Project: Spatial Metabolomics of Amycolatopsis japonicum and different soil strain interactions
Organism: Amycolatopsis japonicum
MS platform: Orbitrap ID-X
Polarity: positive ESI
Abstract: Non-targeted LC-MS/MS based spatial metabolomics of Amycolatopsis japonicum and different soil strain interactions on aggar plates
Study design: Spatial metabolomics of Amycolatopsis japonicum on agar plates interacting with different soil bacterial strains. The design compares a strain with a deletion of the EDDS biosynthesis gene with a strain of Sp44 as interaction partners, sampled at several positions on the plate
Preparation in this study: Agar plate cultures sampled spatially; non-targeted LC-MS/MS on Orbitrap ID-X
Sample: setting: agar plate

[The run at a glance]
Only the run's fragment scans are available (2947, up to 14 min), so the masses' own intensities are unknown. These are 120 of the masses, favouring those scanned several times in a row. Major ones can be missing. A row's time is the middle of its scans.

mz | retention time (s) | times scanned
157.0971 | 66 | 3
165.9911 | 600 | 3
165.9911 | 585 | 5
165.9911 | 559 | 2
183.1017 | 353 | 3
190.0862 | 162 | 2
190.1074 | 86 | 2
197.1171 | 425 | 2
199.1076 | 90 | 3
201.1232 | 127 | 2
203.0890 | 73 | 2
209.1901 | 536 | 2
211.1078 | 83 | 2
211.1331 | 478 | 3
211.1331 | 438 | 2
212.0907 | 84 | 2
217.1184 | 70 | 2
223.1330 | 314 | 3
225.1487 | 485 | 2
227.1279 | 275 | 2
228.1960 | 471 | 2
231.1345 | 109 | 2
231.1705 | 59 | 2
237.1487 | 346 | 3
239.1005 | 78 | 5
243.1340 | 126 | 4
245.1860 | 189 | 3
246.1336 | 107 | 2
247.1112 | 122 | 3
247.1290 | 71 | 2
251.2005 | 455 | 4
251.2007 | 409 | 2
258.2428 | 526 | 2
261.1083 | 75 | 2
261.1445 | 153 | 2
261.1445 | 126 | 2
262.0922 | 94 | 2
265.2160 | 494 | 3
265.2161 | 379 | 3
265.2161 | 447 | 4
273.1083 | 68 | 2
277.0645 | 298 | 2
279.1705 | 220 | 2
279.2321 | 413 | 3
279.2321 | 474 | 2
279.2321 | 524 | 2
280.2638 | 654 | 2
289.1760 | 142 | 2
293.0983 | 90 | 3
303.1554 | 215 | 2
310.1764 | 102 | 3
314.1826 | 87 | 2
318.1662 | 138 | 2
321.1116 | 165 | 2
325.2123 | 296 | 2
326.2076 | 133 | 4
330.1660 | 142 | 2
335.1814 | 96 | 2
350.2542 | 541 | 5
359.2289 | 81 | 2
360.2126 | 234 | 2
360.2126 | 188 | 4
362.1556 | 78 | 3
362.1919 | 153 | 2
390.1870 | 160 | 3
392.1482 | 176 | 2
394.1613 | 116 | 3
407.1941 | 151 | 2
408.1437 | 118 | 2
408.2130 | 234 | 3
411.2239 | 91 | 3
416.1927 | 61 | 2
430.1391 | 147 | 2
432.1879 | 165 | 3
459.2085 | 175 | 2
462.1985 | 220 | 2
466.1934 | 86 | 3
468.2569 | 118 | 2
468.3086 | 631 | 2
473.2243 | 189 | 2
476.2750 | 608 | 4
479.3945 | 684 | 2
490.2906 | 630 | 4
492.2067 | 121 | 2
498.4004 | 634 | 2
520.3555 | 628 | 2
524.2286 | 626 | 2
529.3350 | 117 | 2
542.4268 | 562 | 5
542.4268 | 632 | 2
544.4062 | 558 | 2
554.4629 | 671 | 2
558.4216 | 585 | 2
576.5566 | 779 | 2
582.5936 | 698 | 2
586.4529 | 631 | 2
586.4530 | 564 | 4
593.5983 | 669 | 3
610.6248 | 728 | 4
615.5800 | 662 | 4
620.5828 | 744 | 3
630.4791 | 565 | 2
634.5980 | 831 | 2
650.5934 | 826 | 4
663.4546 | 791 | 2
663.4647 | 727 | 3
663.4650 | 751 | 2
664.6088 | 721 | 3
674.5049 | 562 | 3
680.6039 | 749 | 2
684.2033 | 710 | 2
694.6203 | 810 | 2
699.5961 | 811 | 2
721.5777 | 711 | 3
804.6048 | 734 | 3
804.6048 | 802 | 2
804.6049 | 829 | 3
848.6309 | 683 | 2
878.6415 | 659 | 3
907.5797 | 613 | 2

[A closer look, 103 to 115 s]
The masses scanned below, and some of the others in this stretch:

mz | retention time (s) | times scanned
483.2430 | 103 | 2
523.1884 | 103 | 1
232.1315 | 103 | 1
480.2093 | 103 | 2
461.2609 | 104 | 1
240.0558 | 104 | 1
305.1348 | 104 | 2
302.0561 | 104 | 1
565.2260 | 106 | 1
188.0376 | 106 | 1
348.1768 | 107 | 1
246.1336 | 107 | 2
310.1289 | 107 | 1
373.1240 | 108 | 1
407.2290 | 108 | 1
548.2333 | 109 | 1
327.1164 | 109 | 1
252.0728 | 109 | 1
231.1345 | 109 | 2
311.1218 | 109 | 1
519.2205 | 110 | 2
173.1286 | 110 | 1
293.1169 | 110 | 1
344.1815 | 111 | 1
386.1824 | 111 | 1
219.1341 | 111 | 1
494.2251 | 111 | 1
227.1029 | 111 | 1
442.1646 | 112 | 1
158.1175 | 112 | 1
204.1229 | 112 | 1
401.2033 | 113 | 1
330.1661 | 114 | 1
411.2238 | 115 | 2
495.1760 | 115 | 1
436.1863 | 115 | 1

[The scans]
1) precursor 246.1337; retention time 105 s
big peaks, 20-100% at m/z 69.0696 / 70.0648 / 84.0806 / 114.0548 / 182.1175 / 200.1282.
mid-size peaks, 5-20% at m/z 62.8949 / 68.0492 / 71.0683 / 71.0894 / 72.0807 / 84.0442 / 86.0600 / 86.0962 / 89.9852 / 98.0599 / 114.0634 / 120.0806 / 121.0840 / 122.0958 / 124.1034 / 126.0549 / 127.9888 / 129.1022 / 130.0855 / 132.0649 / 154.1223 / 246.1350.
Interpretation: Likely formula C11H19NO5 ([M+H]+, ion C11H20NO5+). Class: Carboxylic acids and derivatives.
Fragment ions:
- m/z 246.1350 C11H20NO5+ (precursor)
- m/z 200.1282 C10H18NO3+ (CH2O2 lost)
- m/z 182.1175 C10H16NO2+ (CH2O2 + H2O lost)
- m/z 154.1223 C9H16NO+ (C2H4O4 lost)
- m/z 132.0649 C5H10NO3+
- m/z 130.0855 C6H12NO2+
- m/z 126.0549 C6H8NO2+
- m/z 122.0958 C8H12N+
- m/z 120.0806 C8H10N+
- m/z 114.0548 C5H8NO2+
- m/z 98.0599 C5H8NO+
- m/z 86.0962 C5H12N+
- m/z 86.0600 C4H8NO+
- m/z 84.0806 C5H10N+
- m/z 84.0442 C4H6NO+
- m/z 72.0807 C4H10N+
- m/z 70.0648 C4H8N+
- m/z 69.0696 C5H9+
- m/z 68.0492 C4H6N+

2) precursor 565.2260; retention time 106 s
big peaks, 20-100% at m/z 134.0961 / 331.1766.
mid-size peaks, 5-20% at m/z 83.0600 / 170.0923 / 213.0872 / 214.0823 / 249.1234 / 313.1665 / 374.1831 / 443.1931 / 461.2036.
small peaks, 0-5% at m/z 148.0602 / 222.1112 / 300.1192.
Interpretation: Ranked ion formulas (unconfirmed): C24H33N6O10+ 0.12. Small ions: 170.0923 C7H12N3O2+, 134.0961 C9H12N+, 83.0600 C4H7N2+.

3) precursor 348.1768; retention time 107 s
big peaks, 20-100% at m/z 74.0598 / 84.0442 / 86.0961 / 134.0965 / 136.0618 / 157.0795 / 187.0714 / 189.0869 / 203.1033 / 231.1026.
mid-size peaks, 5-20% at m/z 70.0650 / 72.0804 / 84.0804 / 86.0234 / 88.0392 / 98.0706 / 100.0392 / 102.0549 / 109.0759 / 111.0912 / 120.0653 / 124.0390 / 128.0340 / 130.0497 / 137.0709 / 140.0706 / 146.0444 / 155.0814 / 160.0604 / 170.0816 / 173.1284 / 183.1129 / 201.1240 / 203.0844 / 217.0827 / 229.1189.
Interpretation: Tentative composition C14H26N3O7+.
Chance of each structure for C14H25N3O7 [M+H]+:
- 0.11 Ile-Asp-Thr, CCC(C)C(N)C(=O)NC(CC(=O)O)C(=O)NC(C(=O)O)C(C)O
- 0.06 Asp-Leu-Thr, CC(C)CC(NC(=O)C(N)CC(=O)O)C(=O)NC(C(=O)O)C(C)O
- 0.06 Leu-Asp-Thr, CC(C)CC(N)C(=O)NC(CC(=O)O)C(=O)NC(C(=O)O)C(C)O
- 0.04 Asp-Ile-Thr, CCC(C)C(NC(=O)C(N)CC(=O)O)C(=O)NC(C(=O)O)C(C)O
- 0.04 Ile-Thr-Asp, CCC(C)C(N)C(=O)NC(C(=O)NC(CC(=O)O)C(=O)O)C(C)O
- 0.69 none of these
Fragment ions:
- m/z 229.1189 C10H17N2O4+
- m/z 203.1033 C8H15N2O4+
- m/z 201.1240 C9H17N2O3+
- m/z 189.0869 C7H13N2O4+
- m/z 187.0714 C7H11N2O4+
- m/z 183.1129 C9H15N2O2+
- m/z 173.1284 C8H17N2O2+
- m/z 170.0816 C8H12NO3+
- m/z 160.0604 C6H10NO4+
- m/z 155.0814 C7H11N2O2+
- m/z 146.0444 C5H8NO4+
- m/z 140.0706 C7H10NO2+
- m/z 137.0709 C7H9N2O+
- m/z 134.0965 C9H12N+
- m/z 130.0497 C5H8NO3+
- m/z 128.0340 C5H6NO3+
- m/z 124.0390 C6H6NO2+
- m/z 120.0653 C4H10NO3+
- m/z 111.0912 C6H11N2+
- m/z 109.0759 C6H9N2+
- m/z 102.0549 C4H8NO2+
- m/z 100.0392 C4H6NO2+
- m/z 98.0706 C4H8N3+
- m/z 88.0392 C3H6NO2+
- m/z 86.0961 C5H12N+
- m/z 86.0234 C3H4NO2+
- m/z 84.0804 C5H10N+
- m/z 84.0442 C4H6NO+
- m/z 74.0598 C3H8NO+
- m/z 72.0804 C4H10N+
- m/z 70.0650 C4H8N+

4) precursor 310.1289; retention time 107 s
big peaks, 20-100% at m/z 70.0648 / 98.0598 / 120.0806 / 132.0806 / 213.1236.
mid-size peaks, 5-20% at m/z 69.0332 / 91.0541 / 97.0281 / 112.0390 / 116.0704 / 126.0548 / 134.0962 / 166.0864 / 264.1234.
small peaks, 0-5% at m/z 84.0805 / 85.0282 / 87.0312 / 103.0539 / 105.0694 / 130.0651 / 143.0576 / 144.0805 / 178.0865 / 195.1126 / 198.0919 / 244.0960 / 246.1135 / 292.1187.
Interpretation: Tentative composition C15H20NO6+.
Fragment ions:
- m/z 264.1234 C14H18NO4+ (CH2O2 lost)
- m/z 166.0864 C9H12NO2+
- m/z 144.0805 C10H10N+
- m/z 134.0962 C9H12N+
- m/z 132.0806 C9H10N+
- m/z 126.0548 C6H8NO2+
- m/z 120.0806 C8H10N+
- m/z 116.0704 C5H10NO2+
- m/z 112.0390 C5H6NO2+
- m/z 103.0539 C8H7+
- m/z 98.0598 C5H8NO+
- m/z 97.0281 C5H5O2+
- m/z 91.0541 C7H7+
- m/z 85.0282 C4H5O2+
- m/z 84.0805 C5H10N+
- m/z 70.0648 C4H8N+
- m/z 69.0332 C4H5O+

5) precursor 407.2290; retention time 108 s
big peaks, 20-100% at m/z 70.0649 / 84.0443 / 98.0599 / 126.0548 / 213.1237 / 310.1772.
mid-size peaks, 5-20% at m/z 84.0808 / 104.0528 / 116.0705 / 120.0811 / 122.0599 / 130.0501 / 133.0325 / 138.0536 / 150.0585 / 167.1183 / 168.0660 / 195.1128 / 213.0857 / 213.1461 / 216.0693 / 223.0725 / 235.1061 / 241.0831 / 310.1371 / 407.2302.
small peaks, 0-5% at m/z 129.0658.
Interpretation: Likely formula C20H30N4O5 ([M+H]+, ion C20H31N4O5+).
Chance of each structure for C20H30N4O5 [M+H]+:
- 0.22 O=C(O)C1CCCN1C(=O)C1CCCN1C(=O)C1CCCN1C(=O)C1CCCN1 (in silico)
- 0.03 O=C(OC(=O)C1CCCN1C(=O)C1CCCN1)C1CCCN1C(=O)C1CCCN1
- 0.75 none of these
Fragment ions:
- m/z 407.2302 C20H31N4O5+ (precursor)
- m/z 310.1772 C17H26O5+•
- m/z 213.1237 C10H17N2O3+
- m/z 195.1128 C10H15N2O2+
- m/z 168.0660 C8H10NO3+
- m/z 167.1183 C9H15N2O+
- m/z 130.0501 C5H8NO3+
- m/z 129.0658 C5H9N2O2+
- m/z 126.0548 C6H8NO2+
- m/z 122.0599 C7H8NO+
- m/z 120.0811 C8H10N+
- m/z 116.0705 C5H10NO2+
- m/z 98.0599 C5H8NO+
- m/z 84.0808 C5H10N+
- m/z 84.0443 C4H6NO+
- m/z 70.0649 C4H8N+

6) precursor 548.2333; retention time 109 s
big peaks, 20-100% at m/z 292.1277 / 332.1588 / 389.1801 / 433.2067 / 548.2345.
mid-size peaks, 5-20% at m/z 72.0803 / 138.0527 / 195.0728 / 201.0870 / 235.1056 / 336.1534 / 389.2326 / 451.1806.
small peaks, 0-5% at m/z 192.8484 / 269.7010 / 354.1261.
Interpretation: Likely formula C23H35N5O9 ([M+Na]+, ion C23H35N5NaO9+). Class: Polypeptides. Another ion of the same compound would help confirm this.
Fragment ions:
- m/z 548.2345 C23H35N5NaO9+ (precursor)
- m/z 433.2067 C21H29N4O6+
- m/z 336.1534 C14H23N3NaO5+
- m/z 332.1588 C17H25NaO5+•
- m/z 292.1277 C14H21NaO5+•
- m/z 235.1056 C10H16N2NaO3+
- m/z 201.0870 C8H13N2O4+
- m/z 138.0527 C5H9NNaO2+
- m/z 72.0803 C4H10N+

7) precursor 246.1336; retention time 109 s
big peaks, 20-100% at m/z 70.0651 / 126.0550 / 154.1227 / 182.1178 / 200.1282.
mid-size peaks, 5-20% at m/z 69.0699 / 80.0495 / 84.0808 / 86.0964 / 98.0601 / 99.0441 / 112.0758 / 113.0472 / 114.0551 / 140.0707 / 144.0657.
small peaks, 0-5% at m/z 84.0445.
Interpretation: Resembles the [M+H]+ spectrum of Leucinopine (CC(C)CC(NC(CCC(=O)O)C(=O)O)C(=O)O, m/z 262.1285); the precursor differs by -O. That gives C11H19NO5 ([M+H]+). Treat the relationship as a lead only.
Fragment ions:
- m/z 200.1282 C10H18NO3+ (CH2O2 lost)
- m/z 182.1178 C10H16NO2+ (CH2O2 + H2O lost)
- m/z 154.1227 C9H16NO+ (C2H4O4 lost)
- m/z 144.0657 C6H10NO3+
- m/z 140.0707 C7H10NO2+
- m/z 126.0550 C6H8NO2+
- m/z 114.0551 C5H8NO2+
- m/z 112.0758 C6H10NO+
- m/z 98.0601 C5H8NO+
- m/z 86.0964 C5H12N+
- m/z 84.0808 C5H10N+
- m/z 84.0445 C4H6NO+
- m/z 80.0495 C5H6N+
- m/z 70.0651 C4H8N+
- m/z 69.0699 C5H9+

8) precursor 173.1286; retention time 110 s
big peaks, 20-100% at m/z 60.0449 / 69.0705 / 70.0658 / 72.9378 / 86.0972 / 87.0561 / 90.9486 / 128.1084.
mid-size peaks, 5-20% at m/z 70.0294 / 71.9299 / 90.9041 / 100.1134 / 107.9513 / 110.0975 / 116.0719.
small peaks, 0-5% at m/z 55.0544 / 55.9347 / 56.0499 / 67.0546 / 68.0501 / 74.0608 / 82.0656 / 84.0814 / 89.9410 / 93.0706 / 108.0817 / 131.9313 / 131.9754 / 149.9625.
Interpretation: Composition C8H17N2O2+; not identified further. Class: Carboxylic acids and derivatives. May be an in-source fragment.
Fragment ions:
- m/z 93.0706 C7H9+
- m/z 87.0561 C3H7N2O+ (C5H10O lost)
- m/z 86.0972 C5H12N+ (C3H5NO2 lost)
- m/z 70.0658 C4H8N+
- m/z 70.0294 C3H4NO+
- m/z 69.0705 C5H9+
- m/z 60.0449 C2H6NO+

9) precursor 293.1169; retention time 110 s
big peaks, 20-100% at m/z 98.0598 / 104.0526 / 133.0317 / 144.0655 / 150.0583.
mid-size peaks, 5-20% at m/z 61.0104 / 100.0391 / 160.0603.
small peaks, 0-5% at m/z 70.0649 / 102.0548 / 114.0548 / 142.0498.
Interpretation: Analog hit: gamma-Glutamylmethionine | CSCCC(N=C(O)CCC(N)C(=O)O)C(=O)O | [M+H]+ | delta +14.0157 | +CH2. Formula C11H20N2O5S, [M+H]+. Most simply one more CH2 (methylated form or homolog), position undetermined. The scaffold is a hypothesis.
Fragment ions:
- m/z 150.0583 C5H12NO2S+
- m/z 144.0655 C6H10NO3+
- m/z 133.0317 C5H9O2S+
- m/z 104.0526 C4H10NS+
- m/z 102.0548 C4H8NO2+
- m/z 98.0598 C5H8NO+
- m/z 70.0649 C4H8N+
- m/z 61.0104 C2H5S+

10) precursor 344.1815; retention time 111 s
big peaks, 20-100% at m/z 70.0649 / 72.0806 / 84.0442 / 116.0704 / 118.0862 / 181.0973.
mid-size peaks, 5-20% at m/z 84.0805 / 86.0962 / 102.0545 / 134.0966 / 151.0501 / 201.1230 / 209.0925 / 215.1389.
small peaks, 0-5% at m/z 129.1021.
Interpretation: Likely formula C15H25N3O6 ([M+H]+, ion C15H26N3O6+).
Chance of each structure for C15H25N3O6 [M+H]+:
- 0.25 Glu-Pro-Val, CC(C)C(NC(=O)C1CCCN1C(=O)C(N)CCC(=O)O)C(=O)O
- 0.12 Glu-Val-Pro, CC(C)C(NC(=O)C(N)CCC(=O)O)C(=O)N1CCCC1C(=O)O
- 0.63 none of these
Fragment ions:
- m/z 215.1389 C10H19N2O3+
- m/z 209.0925 C10H13N2O3+
- m/z 201.1230 C9H17N2O3+
- m/z 181.0973 C9H13N2O2+
- m/z 151.0501 C7H7N2O2+
- m/z 134.0966 C9H12N+
- m/z 129.1021 C6H13N2O+
- m/z 118.0862 C5H12NO2+
- m/z 116.0704 C5H10NO2+
- m/z 102.0545 C4H8NO2+
- m/z 86.0962 C5H12N+
- m/z 84.0805 C5H10N+
- m/z 84.0442 C4H6NO+
- m/z 72.0806 C4H10N+
- m/z 70.0649 C4H8N+

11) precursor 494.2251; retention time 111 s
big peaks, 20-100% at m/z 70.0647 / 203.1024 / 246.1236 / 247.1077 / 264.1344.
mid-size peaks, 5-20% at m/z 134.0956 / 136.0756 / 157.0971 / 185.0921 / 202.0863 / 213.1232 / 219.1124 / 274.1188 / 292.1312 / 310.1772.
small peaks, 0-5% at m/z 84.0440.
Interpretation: Likely formula C22H31N5O8 ([M+H]+, ion C22H32N5O8+). Class: Polypeptides.
Chance of each structure for C22H31N5O8 [M+H]+:
- 0.22 NC(=O)CCC(N)C(=O)NC(Cc1ccc(O)cc1)C(=O)N1CCCC1C(=O)NC(CO)C(=O)O (in silico)
- 0.78 none of these
Fragment ions:
- m/z 310.1772 C17H26O5+•
- m/z 274.1188 C14H16N3O3+
- m/z 264.1344 C13H18N3O3+
- m/z 247.1077 C13H15N2O3+
- m/z 246.1236 C13H16N3O2+
- m/z 219.1124 C12H15N2O2+
- m/z 213.1232 C10H17N2O3+
- m/z 203.1024 C8H15N2O4+
- m/z 202.0863 C12H12NO2+
- m/z 185.0921 C8H13N2O3+
- m/z 157.0971 C7H13N2O2+
- m/z 136.0756 C8H10NO+
- m/z 134.0956 C9H12N+
- m/z 70.0647 C4H8N+

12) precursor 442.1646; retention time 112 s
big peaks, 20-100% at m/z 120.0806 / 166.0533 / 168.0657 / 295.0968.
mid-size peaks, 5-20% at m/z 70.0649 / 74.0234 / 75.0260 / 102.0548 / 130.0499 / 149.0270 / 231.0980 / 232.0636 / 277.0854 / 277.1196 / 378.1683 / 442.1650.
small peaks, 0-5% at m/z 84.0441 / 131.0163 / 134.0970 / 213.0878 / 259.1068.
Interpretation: Likely formula C19H27N3O7S ([M+H]+, ion C19H28N3O7S+). Class: Carboxylic acids and derivatives.
Fragment ions:
- m/z 442.1650 C19H28N3O7S+ (precursor)
- m/z 295.0968 C18H15O4+
- m/z 232.0636 C9H14NO4S+
- m/z 231.0980 C9H15N2O5+
- m/z 168.0657 C8H10NO3+
- m/z 166.0533 C5H12NO3S+
- m/z 149.0270 C5H9O3S+
- m/z 130.0499 C5H8NO3+
- m/z 120.0806 C8H10N+
- m/z 102.0548 C4H8NO2+
- m/z 84.0441 C4H6NO+
- m/z 75.0260 C3H7S+
- m/z 74.0234 C2H4NO2+
- m/z 70.0649 C4H8N+

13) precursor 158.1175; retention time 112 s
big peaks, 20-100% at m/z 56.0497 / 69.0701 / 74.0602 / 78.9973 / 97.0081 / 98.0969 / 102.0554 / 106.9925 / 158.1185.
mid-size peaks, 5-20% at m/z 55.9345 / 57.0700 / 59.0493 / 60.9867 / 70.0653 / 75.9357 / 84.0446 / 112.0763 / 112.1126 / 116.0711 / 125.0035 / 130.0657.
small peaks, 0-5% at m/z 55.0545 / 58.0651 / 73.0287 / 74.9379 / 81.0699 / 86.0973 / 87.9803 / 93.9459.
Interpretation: Composition C8H16NO2+; not identified further.
Fragment ions:
- m/z 158.1185 C8H16NO2+ (precursor)
- m/z 116.0711 C5H10NO2+ (C3H6 lost)
- m/z 112.1126 C7H14N+ (CH2O2 lost)
- m/z 112.0763 C6H10NO+ (C2H6O lost)
- m/z 102.0554 C4H8NO2+ (C4H8 lost)
- m/z 98.0969 C6H12N+ (C2H4O2 lost)
- m/z 84.0446 C4H6NO+ (C4H10O lost)
- m/z 74.0602 C3H8NO+ (C5H8O lost)
- m/z 73.0287 C3H5O2+ (C5H11N lost)
- m/z 70.0653 C4H8N+ (C4H8O2 lost)
- m/z 69.0701 C5H9+ (C3H7NO2 lost)
- m/z 59.0493 C3H7O+ (C5H9NO lost)
- m/z 58.0651 C3H8N+
- m/z 57.0700 C4H9+
- m/z 56.0497 C3H6N+
- m/z 55.0545 C4H7+

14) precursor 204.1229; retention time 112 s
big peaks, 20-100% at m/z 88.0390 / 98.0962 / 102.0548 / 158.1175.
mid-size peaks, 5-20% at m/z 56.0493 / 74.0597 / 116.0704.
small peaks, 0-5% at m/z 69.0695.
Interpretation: Composition C9H18NO4+; not identified further. Class: Carboxylic acids and derivatives.
Fragment ions:
- m/z 158.1175 C8H16NO2+ (CH2O2 lost)
- m/z 116.0704 C5H10NO2+ (C4H8O2 lost)
- m/z 102.0548 C4H8NO2+
- m/z 98.0962 C6H12N+
- m/z 88.0390 C3H6NO2+
- m/z 74.0597 C3H8NO+
- m/z 69.0695 C5H9+
- m/z 56.0493 C3H6N+

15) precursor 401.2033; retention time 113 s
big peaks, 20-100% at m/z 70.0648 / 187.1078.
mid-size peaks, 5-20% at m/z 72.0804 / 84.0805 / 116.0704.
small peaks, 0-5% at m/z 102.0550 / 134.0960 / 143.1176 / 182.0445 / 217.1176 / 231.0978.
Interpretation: Likely formula C17H28N4O7 ([M+H]+, ion C17H29N4O7+). Class: Polypeptides.
Chance of each structure for C17H28N4O7 [M+H]+:
- 0.16 CC(NC(=O)C1CCCN1C(=O)C(CC(=O)O)NC(=O)C(N)C(C)C)C(=O)O (in silico)
- 0.84 none of these
Fragment ions:
- m/z 187.1078 C8H15N2O3+
- m/z 116.0704 C5H10NO2+
- m/z 84.0805 C5H10N+
- m/z 72.0804 C4H10N+
- m/z 70.0648 C4H8N+

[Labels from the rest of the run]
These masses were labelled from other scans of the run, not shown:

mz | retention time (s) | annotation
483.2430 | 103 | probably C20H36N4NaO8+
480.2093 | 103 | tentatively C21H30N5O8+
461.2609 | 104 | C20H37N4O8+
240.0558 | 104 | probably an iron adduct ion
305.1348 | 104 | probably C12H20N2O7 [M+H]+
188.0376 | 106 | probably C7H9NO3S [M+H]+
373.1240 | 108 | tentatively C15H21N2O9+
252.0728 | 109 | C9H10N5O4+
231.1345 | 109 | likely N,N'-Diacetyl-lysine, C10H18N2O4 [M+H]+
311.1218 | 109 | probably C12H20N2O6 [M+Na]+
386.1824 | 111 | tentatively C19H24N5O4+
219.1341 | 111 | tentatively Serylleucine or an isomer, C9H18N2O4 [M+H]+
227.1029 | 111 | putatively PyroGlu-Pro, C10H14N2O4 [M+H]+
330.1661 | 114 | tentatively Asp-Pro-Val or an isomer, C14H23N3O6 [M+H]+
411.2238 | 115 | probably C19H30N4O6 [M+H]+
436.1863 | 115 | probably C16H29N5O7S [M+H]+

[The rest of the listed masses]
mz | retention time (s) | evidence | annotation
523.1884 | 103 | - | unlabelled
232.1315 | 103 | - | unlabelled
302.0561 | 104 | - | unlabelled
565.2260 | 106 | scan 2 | unlabelled
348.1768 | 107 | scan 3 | tentatively C14H26N3O7+
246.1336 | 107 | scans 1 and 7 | probably C11H19NO5 [M+H]+
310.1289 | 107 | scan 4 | tentatively C15H20NO6+
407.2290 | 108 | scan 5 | probably C20H30N4O5 [M+H]+
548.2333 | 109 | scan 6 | probably C23H35N5O9 [M+Na]+
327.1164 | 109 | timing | probably [M+Na]+ of the molecule that gives 305.1348 (C12H20N2O7)
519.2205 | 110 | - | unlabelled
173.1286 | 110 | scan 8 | C8H17N2O2+
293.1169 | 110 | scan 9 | probably C11H20N2O5S [M+H]+
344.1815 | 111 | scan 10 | probably C15H25N3O6 [M+H]+
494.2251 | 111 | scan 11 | probably C22H31N5O8 [M+H]+
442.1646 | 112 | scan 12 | probably C19H27N3O7S [M+H]+
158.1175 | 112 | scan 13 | C8H16NO2+
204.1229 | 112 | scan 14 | C9H18NO4+
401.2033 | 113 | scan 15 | probably C17H28N4O7 [M+H]+
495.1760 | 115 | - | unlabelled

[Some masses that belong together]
- At 104 s, 2 masses probably come from one molecule, C12H20N2O7: 305.1348 [M+H]+ and 327.1164 [M+Na]+.